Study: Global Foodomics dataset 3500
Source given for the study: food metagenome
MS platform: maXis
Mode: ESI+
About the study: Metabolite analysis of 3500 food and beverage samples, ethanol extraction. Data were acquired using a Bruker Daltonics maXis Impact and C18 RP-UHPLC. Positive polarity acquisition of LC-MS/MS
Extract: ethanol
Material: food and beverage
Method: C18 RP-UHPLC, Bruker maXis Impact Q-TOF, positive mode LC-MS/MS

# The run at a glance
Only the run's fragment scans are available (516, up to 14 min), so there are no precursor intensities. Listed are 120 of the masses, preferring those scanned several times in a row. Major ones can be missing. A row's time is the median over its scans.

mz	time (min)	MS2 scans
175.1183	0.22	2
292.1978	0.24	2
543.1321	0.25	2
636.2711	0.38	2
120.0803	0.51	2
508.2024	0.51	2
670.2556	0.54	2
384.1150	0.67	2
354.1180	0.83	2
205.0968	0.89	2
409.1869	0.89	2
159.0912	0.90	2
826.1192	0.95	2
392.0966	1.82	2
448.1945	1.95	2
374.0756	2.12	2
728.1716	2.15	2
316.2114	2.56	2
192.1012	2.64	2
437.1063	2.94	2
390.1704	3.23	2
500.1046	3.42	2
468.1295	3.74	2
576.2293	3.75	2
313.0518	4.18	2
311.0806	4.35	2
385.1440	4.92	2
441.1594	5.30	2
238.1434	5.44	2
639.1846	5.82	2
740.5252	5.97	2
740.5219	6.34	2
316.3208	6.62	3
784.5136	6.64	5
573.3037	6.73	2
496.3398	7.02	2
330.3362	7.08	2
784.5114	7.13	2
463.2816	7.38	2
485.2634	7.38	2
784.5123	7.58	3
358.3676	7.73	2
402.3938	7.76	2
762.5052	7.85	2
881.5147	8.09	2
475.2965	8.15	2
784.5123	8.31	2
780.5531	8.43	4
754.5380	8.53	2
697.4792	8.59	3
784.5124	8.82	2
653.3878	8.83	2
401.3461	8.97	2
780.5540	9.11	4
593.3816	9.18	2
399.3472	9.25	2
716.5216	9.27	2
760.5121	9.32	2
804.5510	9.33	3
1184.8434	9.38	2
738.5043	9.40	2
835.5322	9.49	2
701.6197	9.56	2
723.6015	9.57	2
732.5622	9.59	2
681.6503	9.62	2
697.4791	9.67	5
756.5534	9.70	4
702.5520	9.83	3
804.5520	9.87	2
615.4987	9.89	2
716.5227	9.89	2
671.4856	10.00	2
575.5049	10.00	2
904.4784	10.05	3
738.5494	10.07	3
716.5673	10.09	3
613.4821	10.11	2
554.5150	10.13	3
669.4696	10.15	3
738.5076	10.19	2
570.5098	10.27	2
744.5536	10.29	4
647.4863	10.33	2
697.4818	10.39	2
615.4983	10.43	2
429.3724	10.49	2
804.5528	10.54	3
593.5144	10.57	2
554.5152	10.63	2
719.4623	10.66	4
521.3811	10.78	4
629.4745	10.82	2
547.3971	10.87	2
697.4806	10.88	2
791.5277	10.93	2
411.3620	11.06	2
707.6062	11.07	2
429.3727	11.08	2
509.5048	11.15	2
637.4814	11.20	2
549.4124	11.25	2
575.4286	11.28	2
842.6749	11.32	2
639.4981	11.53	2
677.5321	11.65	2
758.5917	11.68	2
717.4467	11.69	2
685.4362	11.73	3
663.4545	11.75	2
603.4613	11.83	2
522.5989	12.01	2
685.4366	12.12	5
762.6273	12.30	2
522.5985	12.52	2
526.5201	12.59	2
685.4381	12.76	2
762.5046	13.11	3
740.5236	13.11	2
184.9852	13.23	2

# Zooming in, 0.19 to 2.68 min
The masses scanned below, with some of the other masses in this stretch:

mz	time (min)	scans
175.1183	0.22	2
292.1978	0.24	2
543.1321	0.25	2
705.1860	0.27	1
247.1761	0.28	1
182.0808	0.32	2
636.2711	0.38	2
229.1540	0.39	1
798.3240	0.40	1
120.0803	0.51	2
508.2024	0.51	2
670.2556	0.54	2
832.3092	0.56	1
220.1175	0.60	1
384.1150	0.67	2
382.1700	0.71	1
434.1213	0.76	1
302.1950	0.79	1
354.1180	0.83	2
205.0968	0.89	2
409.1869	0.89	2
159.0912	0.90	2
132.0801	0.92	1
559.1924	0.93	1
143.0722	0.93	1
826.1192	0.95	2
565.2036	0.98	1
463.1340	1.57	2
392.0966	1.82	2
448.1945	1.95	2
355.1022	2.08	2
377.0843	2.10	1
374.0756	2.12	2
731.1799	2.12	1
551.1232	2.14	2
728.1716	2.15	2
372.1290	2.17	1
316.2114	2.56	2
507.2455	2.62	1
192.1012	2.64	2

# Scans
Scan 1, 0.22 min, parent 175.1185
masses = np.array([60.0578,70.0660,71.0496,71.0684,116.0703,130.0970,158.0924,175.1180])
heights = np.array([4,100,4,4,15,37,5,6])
[M+H]+, C6H14N4O2, N=C(N)NCCCC(N)C(=O)O, Arginine [level 2].
Peak formulas, by exact mass:
- 71.0496 = C4H7O+
- 116.0703 = C5H10NO2+ loss of CH5N3
- 130.0970 = C5H12N3O+ loss of CH3NO
- 158.0924 = C6H12N3O2+ loss of NH3
- 175.1180 = C6H15N4O2+ (precursor)

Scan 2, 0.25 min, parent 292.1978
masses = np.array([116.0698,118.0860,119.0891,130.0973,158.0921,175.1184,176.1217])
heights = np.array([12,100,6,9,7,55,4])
Ranked ion formulas (unconfirmed): C11H26N5O4+, score 0.66. If right, neutral C11H25N5O4, [M+H]+. Under C11H26N5O4+: peaks explained: 175.1184 C6H15N4O2+, 158.0921 C6H12N3O2+, 130.0973 C5H12N3O+, 118.0860 C5H12NO2+, 116.0698 C5H10NO2+.

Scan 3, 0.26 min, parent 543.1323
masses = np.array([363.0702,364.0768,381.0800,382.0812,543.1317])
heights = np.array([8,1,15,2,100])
C21H28NaO15+; most likely C21H28O15 as [M+Na]+. No structure assigned. (p = 0.87).
Peak formulas, by exact mass:
- 381.0800 = C17H17O10+
- 543.1317 = C21H28NaO15+ (precursor)

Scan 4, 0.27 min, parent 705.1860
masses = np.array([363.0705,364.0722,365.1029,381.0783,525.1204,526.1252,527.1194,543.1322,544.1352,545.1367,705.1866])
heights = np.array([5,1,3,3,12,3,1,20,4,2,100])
C27H38NaO20+; most likely C27H38O20 as [M+Na]+. No structure assigned. (p = 0.93).
Peak formulas, by exact mass:
- 363.0705 = C17H15O9+
- 365.1029 = C12H22NaO11+
- 381.0783 = C15H18NaO10+
- 525.1204 = C21H26NaO14+
- 527.1194 = C17H28NaO17+
- 705.1866 = C27H38NaO20+ (precursor)

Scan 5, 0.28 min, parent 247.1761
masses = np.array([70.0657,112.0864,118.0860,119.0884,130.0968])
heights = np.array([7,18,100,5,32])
Ranked ion formulas (unconfirmed): C10H23N4O3+, score 0.83. If right, neutral C10H22N4O3, [M+H]+. Under C10H23N4O3+: peaks explained: 130.0968 C5H12N3O+, 118.0860 C5H12NO2+, 112.0864 C5H10N3+, 70.0657 C4H8N+.

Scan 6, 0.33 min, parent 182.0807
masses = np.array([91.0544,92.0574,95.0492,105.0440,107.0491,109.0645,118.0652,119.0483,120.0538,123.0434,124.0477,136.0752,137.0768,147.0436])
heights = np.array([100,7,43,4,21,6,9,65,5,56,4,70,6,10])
Tyrosine, C9H11NO3, [M+H]+, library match (level 2). SMILES NC(Cc1ccc(O)cc1)C(=O)O.
Peak formulas, by exact mass:
- 91.0544 = C7H7+ benzyl/tropylium
- 95.0492 = C6H7O+ loss of C3H5NO2
- 107.0491 = C7H7O+ hydroxybenzyl
- 109.0645 = C7H9O+ loss of C2H3NO2
- 118.0652 = C8H8N+ loss of CH2O2 + H2O
- 119.0483 = C8H7O+ loss of CH5NO2
- 123.0434 = C7H7O2+ loss of C2H5NO
- 136.0752 = C8H10NO+ tyrosine immonium
- 147.0436 = C9H7O2+ loss of H2O + NH3

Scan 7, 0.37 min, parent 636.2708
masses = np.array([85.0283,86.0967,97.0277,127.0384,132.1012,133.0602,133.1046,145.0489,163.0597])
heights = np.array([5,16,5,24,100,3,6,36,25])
Small ions: 163.0597 C6H11O5+, 127.0384 C6H7O3+, 86.0967 C5H12N+. Commonly read as 163.0597 (hexose oxonium), 86.0967 (leucine or isoleucine immonium), though other structures fit.

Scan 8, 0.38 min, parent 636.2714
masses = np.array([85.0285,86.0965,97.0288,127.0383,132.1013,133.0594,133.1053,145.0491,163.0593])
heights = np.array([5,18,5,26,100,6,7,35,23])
Small ions: 132.1013 C6H14NO2+, 97.0288 C5H5O2+, 86.0965 C5H12N+, 85.0285 C4H5O2+. Commonly read as 86.0965 (leucine or isoleucine immonium), though other structures fit.

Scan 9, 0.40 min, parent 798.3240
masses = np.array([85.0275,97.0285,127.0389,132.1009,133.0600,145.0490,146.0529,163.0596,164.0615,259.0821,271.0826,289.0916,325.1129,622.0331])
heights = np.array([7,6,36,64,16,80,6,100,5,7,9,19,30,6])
Best ion formula, uncertain: C30H56NO23+. (p = 0.53).
Peak formulas, by exact mass:
- 85.0275 = C4H5O2+
- 97.0285 = C5H5O2+
- 127.0389 = C6H7O3+
- 132.1009 = C6H14NO2+
- 145.0490 = C6H9O4+
- 163.0596 = C6H11O5+
- 289.0916 = C12H17O8+
- 325.1129 = C12H21O10+

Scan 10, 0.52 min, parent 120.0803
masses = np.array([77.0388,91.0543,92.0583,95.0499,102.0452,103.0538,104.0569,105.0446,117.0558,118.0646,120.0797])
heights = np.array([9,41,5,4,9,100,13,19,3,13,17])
The ion is C8H10N+. (p = 1.00).
Peak formulas, by exact mass:
- 77.0388 = C6H5+ loss of C2H5N
- 91.0543 = C7H7+ loss of CH3N
- 103.0538 = C8H7+ loss of NH3
- 120.0797 = C8H10N+ (precursor)

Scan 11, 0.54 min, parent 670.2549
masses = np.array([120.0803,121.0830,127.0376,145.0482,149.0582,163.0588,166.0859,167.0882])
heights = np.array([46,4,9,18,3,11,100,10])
Best ion formula, uncertain: C27H44NO18+. Another ion of the same compound would help confirm this. (p = 0.54).
Peak formulas, by exact mass:
- 120.0803 = C8H10N+
- 127.0376 = C6H7O3+
- 145.0482 = C6H9O4+
- 163.0588 = C6H11O5+
- 166.0859 = C9H12NO2+

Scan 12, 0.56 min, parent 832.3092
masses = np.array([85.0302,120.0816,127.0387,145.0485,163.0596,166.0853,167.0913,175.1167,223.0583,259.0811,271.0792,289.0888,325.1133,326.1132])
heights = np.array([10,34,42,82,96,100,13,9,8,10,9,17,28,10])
Best ion formula, uncertain: C33H54NO23+. (p = 0.59).
Peak formulas, by exact mass:
- 127.0387 = C6H7O3+
- 145.0485 = C6H9O4+
- 163.0596 = C6H11O5+
- 166.0853 = C9H12NO2+
- 259.0811 = C11H15O7+
- 271.0792 = C12H15O7+
- 325.1133 = C12H21O10+
- 326.1132 = C19H18O5+•

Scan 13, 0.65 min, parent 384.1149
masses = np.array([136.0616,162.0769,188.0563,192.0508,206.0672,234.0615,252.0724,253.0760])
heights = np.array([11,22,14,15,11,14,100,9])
C14H17N5O8, seen as [M+H]+. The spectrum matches S-N6-succinyladenosine, O=C(O)CC(Nc1ncnc2c1ncn2C1OC(CO)C(O)C1O)C(=O)O (MSI level 2).
Peak formulas, by exact mass:
- 136.0616 = C5H6N5+ protonated adenine
- 162.0769 = C7H8N5+
- 188.0563 = C8H6N5O+
- 192.0508 = C7H6N5O2+
- 206.0672 = C8H8N5O2+
- 234.0615 = C9H8N5O3+
- 252.0724 = C9H10N5O4+

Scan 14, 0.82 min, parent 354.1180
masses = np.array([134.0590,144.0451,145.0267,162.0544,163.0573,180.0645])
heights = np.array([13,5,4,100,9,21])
[M+H]+ of C16H19NO8; a weak lead is Nc1ccc(C=CC(=O)OC2CC(O)(C(=O)O)CC(O)C2O)cc1O or something close to it. (p = 0.52). Class: Organooxygen compounds.
Candidates for C16H19NO8 [M+H]+, with the chance of each:
- 28% Nc1cc(C=CC(=O)OC2CC(O)(C(=O)O)CC(O)C2O)ccc1O
- 28% Nc1ccc(C=CC(=O)OC2CC(O)(C(=O)O)CC(O)C2O)cc1O
- 44% not listed
Peak formulas, by exact mass:
- 134.0590 = C8H8NO+
- 162.0544 = C9H8NO2+
- 180.0645 = C9H10NO3+

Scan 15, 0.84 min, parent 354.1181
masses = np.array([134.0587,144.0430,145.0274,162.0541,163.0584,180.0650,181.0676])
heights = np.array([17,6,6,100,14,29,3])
[M+H]+ of C16H19NO8; a weak lead is Nc1ccc(C=CC(=O)OC2CC(O)(C(=O)O)CC(O)C2O)cc1O or something close to it. (p = 0.52). Class: Organooxygen compounds.
Candidates for C16H19NO8 [M+H]+, with the chance of each:
- 28% Nc1cc(C=CC(=O)OC2CC(O)(C(=O)O)CC(O)C2O)ccc1O
- 28% Nc1ccc(C=CC(=O)OC2CC(O)(C(=O)O)CC(O)C2O)cc1O
- 44% not listed
Peak formulas, by exact mass:
- 134.0587 = C8H8NO+
- 144.0430 = C9H6NO+
- 145.0274 = C9H5O2+
- 162.0541 = C9H8NO2+
- 180.0650 = C9H10NO3+

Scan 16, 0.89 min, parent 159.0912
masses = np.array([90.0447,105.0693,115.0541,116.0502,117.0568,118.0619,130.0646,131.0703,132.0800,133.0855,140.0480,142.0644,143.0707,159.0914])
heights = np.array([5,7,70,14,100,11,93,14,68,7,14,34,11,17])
C10H11N2+; most likely C10H10N2 as [M+H]+. No structure assigned. (p = 0.94).
Candidates for C10H10N2 [M+H]+, with the chance of each:
- 39% 1,2,3,4-tetrahydropyrrolo[2,3-b]indole, c1ccc2c3c([nH]c2c1)NCC3
- 10% 3-(aziridin-2-yl)-1H-indole, c1ccc2c(C3CN3)c[nH]c2c1
- 6% 2-(1H-indol-3-yl)ethanimine, N=CCc1c[nH]c2ccccc12
- 45% not listed
Peak formulas, by exact mass:
- 105.0693 = C8H9+ loss of C2H2N2
- 115.0541 = C9H7+ loss of CH4N2
- 117.0568 = C8H7N+•
- 130.0646 = C9H8N+ loss of CH3N
- 132.0800 = C9H10N+ loss of HCN
- 142.0644 = C10H8N+ loss of NH3
- 159.0914 = C10H11N2+ (precursor)

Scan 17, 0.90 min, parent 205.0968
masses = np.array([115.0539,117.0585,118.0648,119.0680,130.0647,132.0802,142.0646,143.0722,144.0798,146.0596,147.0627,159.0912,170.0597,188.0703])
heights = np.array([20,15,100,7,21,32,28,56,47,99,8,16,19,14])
Putatively Tryptophan (C11H12N2O2, [M+H]+): NC(Cc1c[nH]c2ccccc12)C(=O)O. Class: Indoles and derivatives.
Peak formulas, by exact mass:
- 115.0539 = C9H7+ loss of C2H6N2O2
- 118.0648 = C8H8N+ loss of C3H5NO2
- 130.0647 = C9H8N+ indolylmethyl (quinolinium)
- 132.0802 = C9H10N+ loss of C2H3NO2
- 142.0646 = C10H8N+ loss of CH5NO2
- 143.0722 = C10H9N+•
- 144.0798 = C10H10N+ loss of CH3NO2
- 146.0596 = C9H8NO+ loss of C2H5NO
- 159.0912 = C10H11N2+ tryptophan immonium
- 170.0597 = C11H8NO+ loss of H2O + NH3
- 188.0703 = C11H10NO2+ loss of NH3

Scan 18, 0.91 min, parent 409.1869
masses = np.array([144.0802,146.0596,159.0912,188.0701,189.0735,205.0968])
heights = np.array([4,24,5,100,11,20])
Elutes with scan 17, and together they fit one molecule, C11H12N2O2, as [M+H]+ there and [2M+H]+ here. The ion is then C22H25N4O4+.
Peak formulas, by exact mass:
- 144.0802 = C10H10N+
- 146.0596 = C9H8NO+
- 159.0912 = C10H11N2+
- 188.0701 = C11H10NO2+
- 205.0968 = C11H13N2O2+

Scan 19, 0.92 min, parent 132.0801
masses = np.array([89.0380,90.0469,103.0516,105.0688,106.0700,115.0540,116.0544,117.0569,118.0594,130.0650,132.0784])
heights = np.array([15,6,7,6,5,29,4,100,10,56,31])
The ion is C9H10N+. Possibly formed in the source. (p = 1.00).
Peak formulas, by exact mass:
- 89.0380 = C7H5+ loss of C2H5N
- 105.0688 = C8H9+ loss of HCN
- 115.0540 = C9H7+ loss of NH3
- 117.0569 = C8H7N+•

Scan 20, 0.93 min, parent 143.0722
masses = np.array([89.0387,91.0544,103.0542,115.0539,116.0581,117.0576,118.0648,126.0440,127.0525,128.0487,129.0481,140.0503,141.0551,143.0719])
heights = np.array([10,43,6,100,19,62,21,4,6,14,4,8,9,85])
Small ions: 128.0487 C9H6N+, 115.0539 C9H7+, 103.0542 C8H7+, 91.0544 C7H7+, 89.0387 C7H5+. Commonly read as 91.0544 (benzyl or tropylium), though other structures fit.

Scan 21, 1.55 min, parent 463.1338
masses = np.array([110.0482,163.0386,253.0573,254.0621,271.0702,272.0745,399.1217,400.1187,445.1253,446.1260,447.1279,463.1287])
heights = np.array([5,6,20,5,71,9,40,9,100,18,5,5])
Ranked ion formulas (unconfirmed): C19H23ClF3N4O4+, score 0.12.

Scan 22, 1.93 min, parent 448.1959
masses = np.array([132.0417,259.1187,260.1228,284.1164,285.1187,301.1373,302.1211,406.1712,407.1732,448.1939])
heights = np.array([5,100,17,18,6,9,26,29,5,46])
[M+H]+ of C19H25N7O6; best candidate, uncertain: NC1=NC2NCC(CNc3ccc(C(=O)NC(CCC(=O)O)C(=O)O)cc3)NC2C(=O)N1. (p = 0.58). Class: Carboxylic acids and derivatives.
Candidates for C19H25N7O6 [M+H]+, with the chance of each:
- 58% NC1=NC2NCC(CNc3ccc(C(=O)NC(CCC(=O)O)C(=O)O)cc3)NC2C(=O)N1
- 42% not listed
Peak formulas, by exact mass:
- 259.1187 = C13H15N4O2+
- 406.1712 = C18H24N5O6+ loss of CH2N2
- 448.1939 = C19H26N7O6+ (precursor)

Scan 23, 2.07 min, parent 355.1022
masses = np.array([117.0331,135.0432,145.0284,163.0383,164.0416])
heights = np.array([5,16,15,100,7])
Putatively Chlorogenic Acid (C16H18O9, [M+H]+): O=C(C=Cc1ccc(O)c(O)c1)OC1CC(O)(C(=O)O)CC(O)C1O Ambiguous: Cryptochlorogenic acid (O=C(C=Cc1ccc(O)c(O)c1)OC1C(O)CC(O)(C(=O)O)CC1O) fits too.
Peak formulas, by exact mass:
- 117.0331 = C8H5O+
- 135.0432 = C8H7O2+
- 145.0284 = C9H5O2+
- 163.0383 = C9H7O3+

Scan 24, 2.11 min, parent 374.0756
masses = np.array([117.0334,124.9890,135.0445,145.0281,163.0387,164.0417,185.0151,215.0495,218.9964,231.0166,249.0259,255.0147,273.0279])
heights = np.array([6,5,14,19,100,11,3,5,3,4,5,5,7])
Ranked ion formulas (unconfirmed): C13H17N3O8P+, score 0.14.

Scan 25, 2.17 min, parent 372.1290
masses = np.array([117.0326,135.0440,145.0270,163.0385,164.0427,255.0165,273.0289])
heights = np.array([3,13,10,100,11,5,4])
C16H22NO9+; most likely C16H18O9 as [M+NH4]+. No structure assigned. (p = 0.99). Class: Cinnamic acids and derivatives.
Peak formulas, by exact mass:
- 135.0440 = C8H7O2+
- 145.0270 = C9H5O2+
- 163.0385 = C9H7O3+

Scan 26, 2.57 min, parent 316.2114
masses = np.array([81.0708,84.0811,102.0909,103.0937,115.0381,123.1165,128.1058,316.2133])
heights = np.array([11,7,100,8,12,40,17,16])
C16H30NO5+; most likely C16H29NO5 as [M+H]+. No structure assigned. (p = 0.91). Class: Fatty Acyls.
Candidates for C16H29NO5 [M+H]+, with the chance of each:
- 11% COC(=O)CCC(=O)OCCN1C(C)(C)CC(O)CC1(C)C
- 3% CC1(C)CC(OC(=O)CCCC(=O)O)CC(C)(C)N1CCO (in silico)
- 3% COC(=O)CCC(=O)OC1CC(C)(C)N(CCO)C(C)(C)C1 (in silico)
- 83% not listed
Peak formulas, by exact mass:
- 84.0811 = C5H10N+
- 102.0909 = C5H12NO+
- 115.0381 = C5H7O3+
- 123.1165 = C9H15+
- 128.1058 = C7H14NO+
- 316.2133 = C16H30NO5+ (precursor)

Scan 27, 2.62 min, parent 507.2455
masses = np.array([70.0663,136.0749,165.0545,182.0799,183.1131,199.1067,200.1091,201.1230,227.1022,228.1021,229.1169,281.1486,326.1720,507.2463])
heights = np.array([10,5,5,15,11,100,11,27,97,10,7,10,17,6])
Best ion formula, uncertain: C24H35N4O8+. (p = 0.74).
Peak formulas, by exact mass:
- 136.0749 = C8H10NO+
- 165.0545 = C9H9O3+
- 182.0799 = C9H12NO3+
- 183.1131 = C9H15N2O2+
- 199.1067 = C9H15N2O3+
- 201.1230 = C9H17N2O3+
- 227.1022 = C10H15N2O4+
- 228.1021 = C14H14NO2+
- 229.1169 = C10H17N2O4+
- 281.1486 = C14H21N2O4+
- 507.2463 = C24H35N4O8+ (precursor)

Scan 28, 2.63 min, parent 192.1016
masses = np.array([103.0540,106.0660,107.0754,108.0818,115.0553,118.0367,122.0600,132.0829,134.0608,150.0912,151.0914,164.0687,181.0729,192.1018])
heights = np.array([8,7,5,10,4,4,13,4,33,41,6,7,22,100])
The ion is C11H14NO2+. A better scan would help confirm this.

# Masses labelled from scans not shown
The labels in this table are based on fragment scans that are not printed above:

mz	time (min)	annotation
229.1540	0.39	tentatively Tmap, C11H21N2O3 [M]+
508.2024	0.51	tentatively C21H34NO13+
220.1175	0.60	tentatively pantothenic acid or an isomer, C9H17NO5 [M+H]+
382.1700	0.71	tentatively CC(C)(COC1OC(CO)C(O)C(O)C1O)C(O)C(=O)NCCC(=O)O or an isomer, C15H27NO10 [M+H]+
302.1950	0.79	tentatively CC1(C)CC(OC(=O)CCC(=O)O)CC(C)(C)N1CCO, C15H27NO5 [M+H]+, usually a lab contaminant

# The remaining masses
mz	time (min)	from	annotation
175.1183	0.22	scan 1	putatively Arginine, C6H14N4O2 [M+H]+
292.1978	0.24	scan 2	unknown
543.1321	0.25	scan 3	probably C21H28O15 [M+Na]+
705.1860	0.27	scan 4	probably C27H38O20 [M+Na]+
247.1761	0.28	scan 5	unknown
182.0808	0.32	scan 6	putatively Tyrosine, C9H11NO3 [M+H]+
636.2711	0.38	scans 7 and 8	unknown
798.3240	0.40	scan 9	tentatively C30H56NO23+
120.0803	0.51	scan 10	C8H10N+
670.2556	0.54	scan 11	tentatively C27H44NO18+
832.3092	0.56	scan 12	tentatively C33H54NO23+
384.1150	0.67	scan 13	putatively S-N6-succinyladenosine, C14H17N5O8 [M+H]+
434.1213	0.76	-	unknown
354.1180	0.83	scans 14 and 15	tentatively Nc1ccc(C=CC(=O)OC2CC(O)(C(=O)O)CC(O)C2O)cc1O or an isomer, C16H19NO8 [M+H]+
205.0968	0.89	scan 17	putatively Tryptophan, C11H12N2O2 [M+H]+
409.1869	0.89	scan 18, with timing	probably [2M+H]+ of the molecule that gives 205.0968 (putatively Tryptophan)
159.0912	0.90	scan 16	probably C10H10N2 [M+H]+
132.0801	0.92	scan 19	C9H10N+
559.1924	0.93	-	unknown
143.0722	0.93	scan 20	unknown
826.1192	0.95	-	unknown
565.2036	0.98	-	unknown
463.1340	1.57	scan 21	unknown
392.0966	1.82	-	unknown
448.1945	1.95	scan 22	tentatively NC1=NC2NCC(CNc3ccc(C(=O)NC(CCC(=O)O)C(=O)O)cc3)NC2C(=O)N1, C19H25N7O6 [M+H]+
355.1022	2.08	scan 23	putatively Chlorogenic Acid or an isomer, C16H18O9 [M+H]+
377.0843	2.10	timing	probably [M+Na]+ of the molecule that gives 355.1022 (putatively Chlorogenic Acid or an isomer)
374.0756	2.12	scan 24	unknown
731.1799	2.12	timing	probably [2M+Na]+ of the molecule that gives 355.1022 (putatively Chlorogenic Acid or an isomer)
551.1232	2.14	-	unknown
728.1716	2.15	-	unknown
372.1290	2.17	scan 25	probably C16H18O9 [M+NH4]+
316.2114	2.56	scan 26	probably C16H29NO5 [M+H]+
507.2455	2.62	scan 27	tentatively C24H35N4O8+
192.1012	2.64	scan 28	probably C11H14NO2+

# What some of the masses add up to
- At 0.89 min, 2 masses probably come from one molecule, putatively Tryptophan (C11H12N2O2): 205.0968 [M+H]+ and 409.1869 [2M+H]+.
- At 2.08 min, 3 masses probably come from one molecule, putatively Chlorogenic Acid or an isomer (C16H18O9): 355.1022 [M+H]+, 377.0843 [M+Na]+ and 731.1799 [2M+Na]+.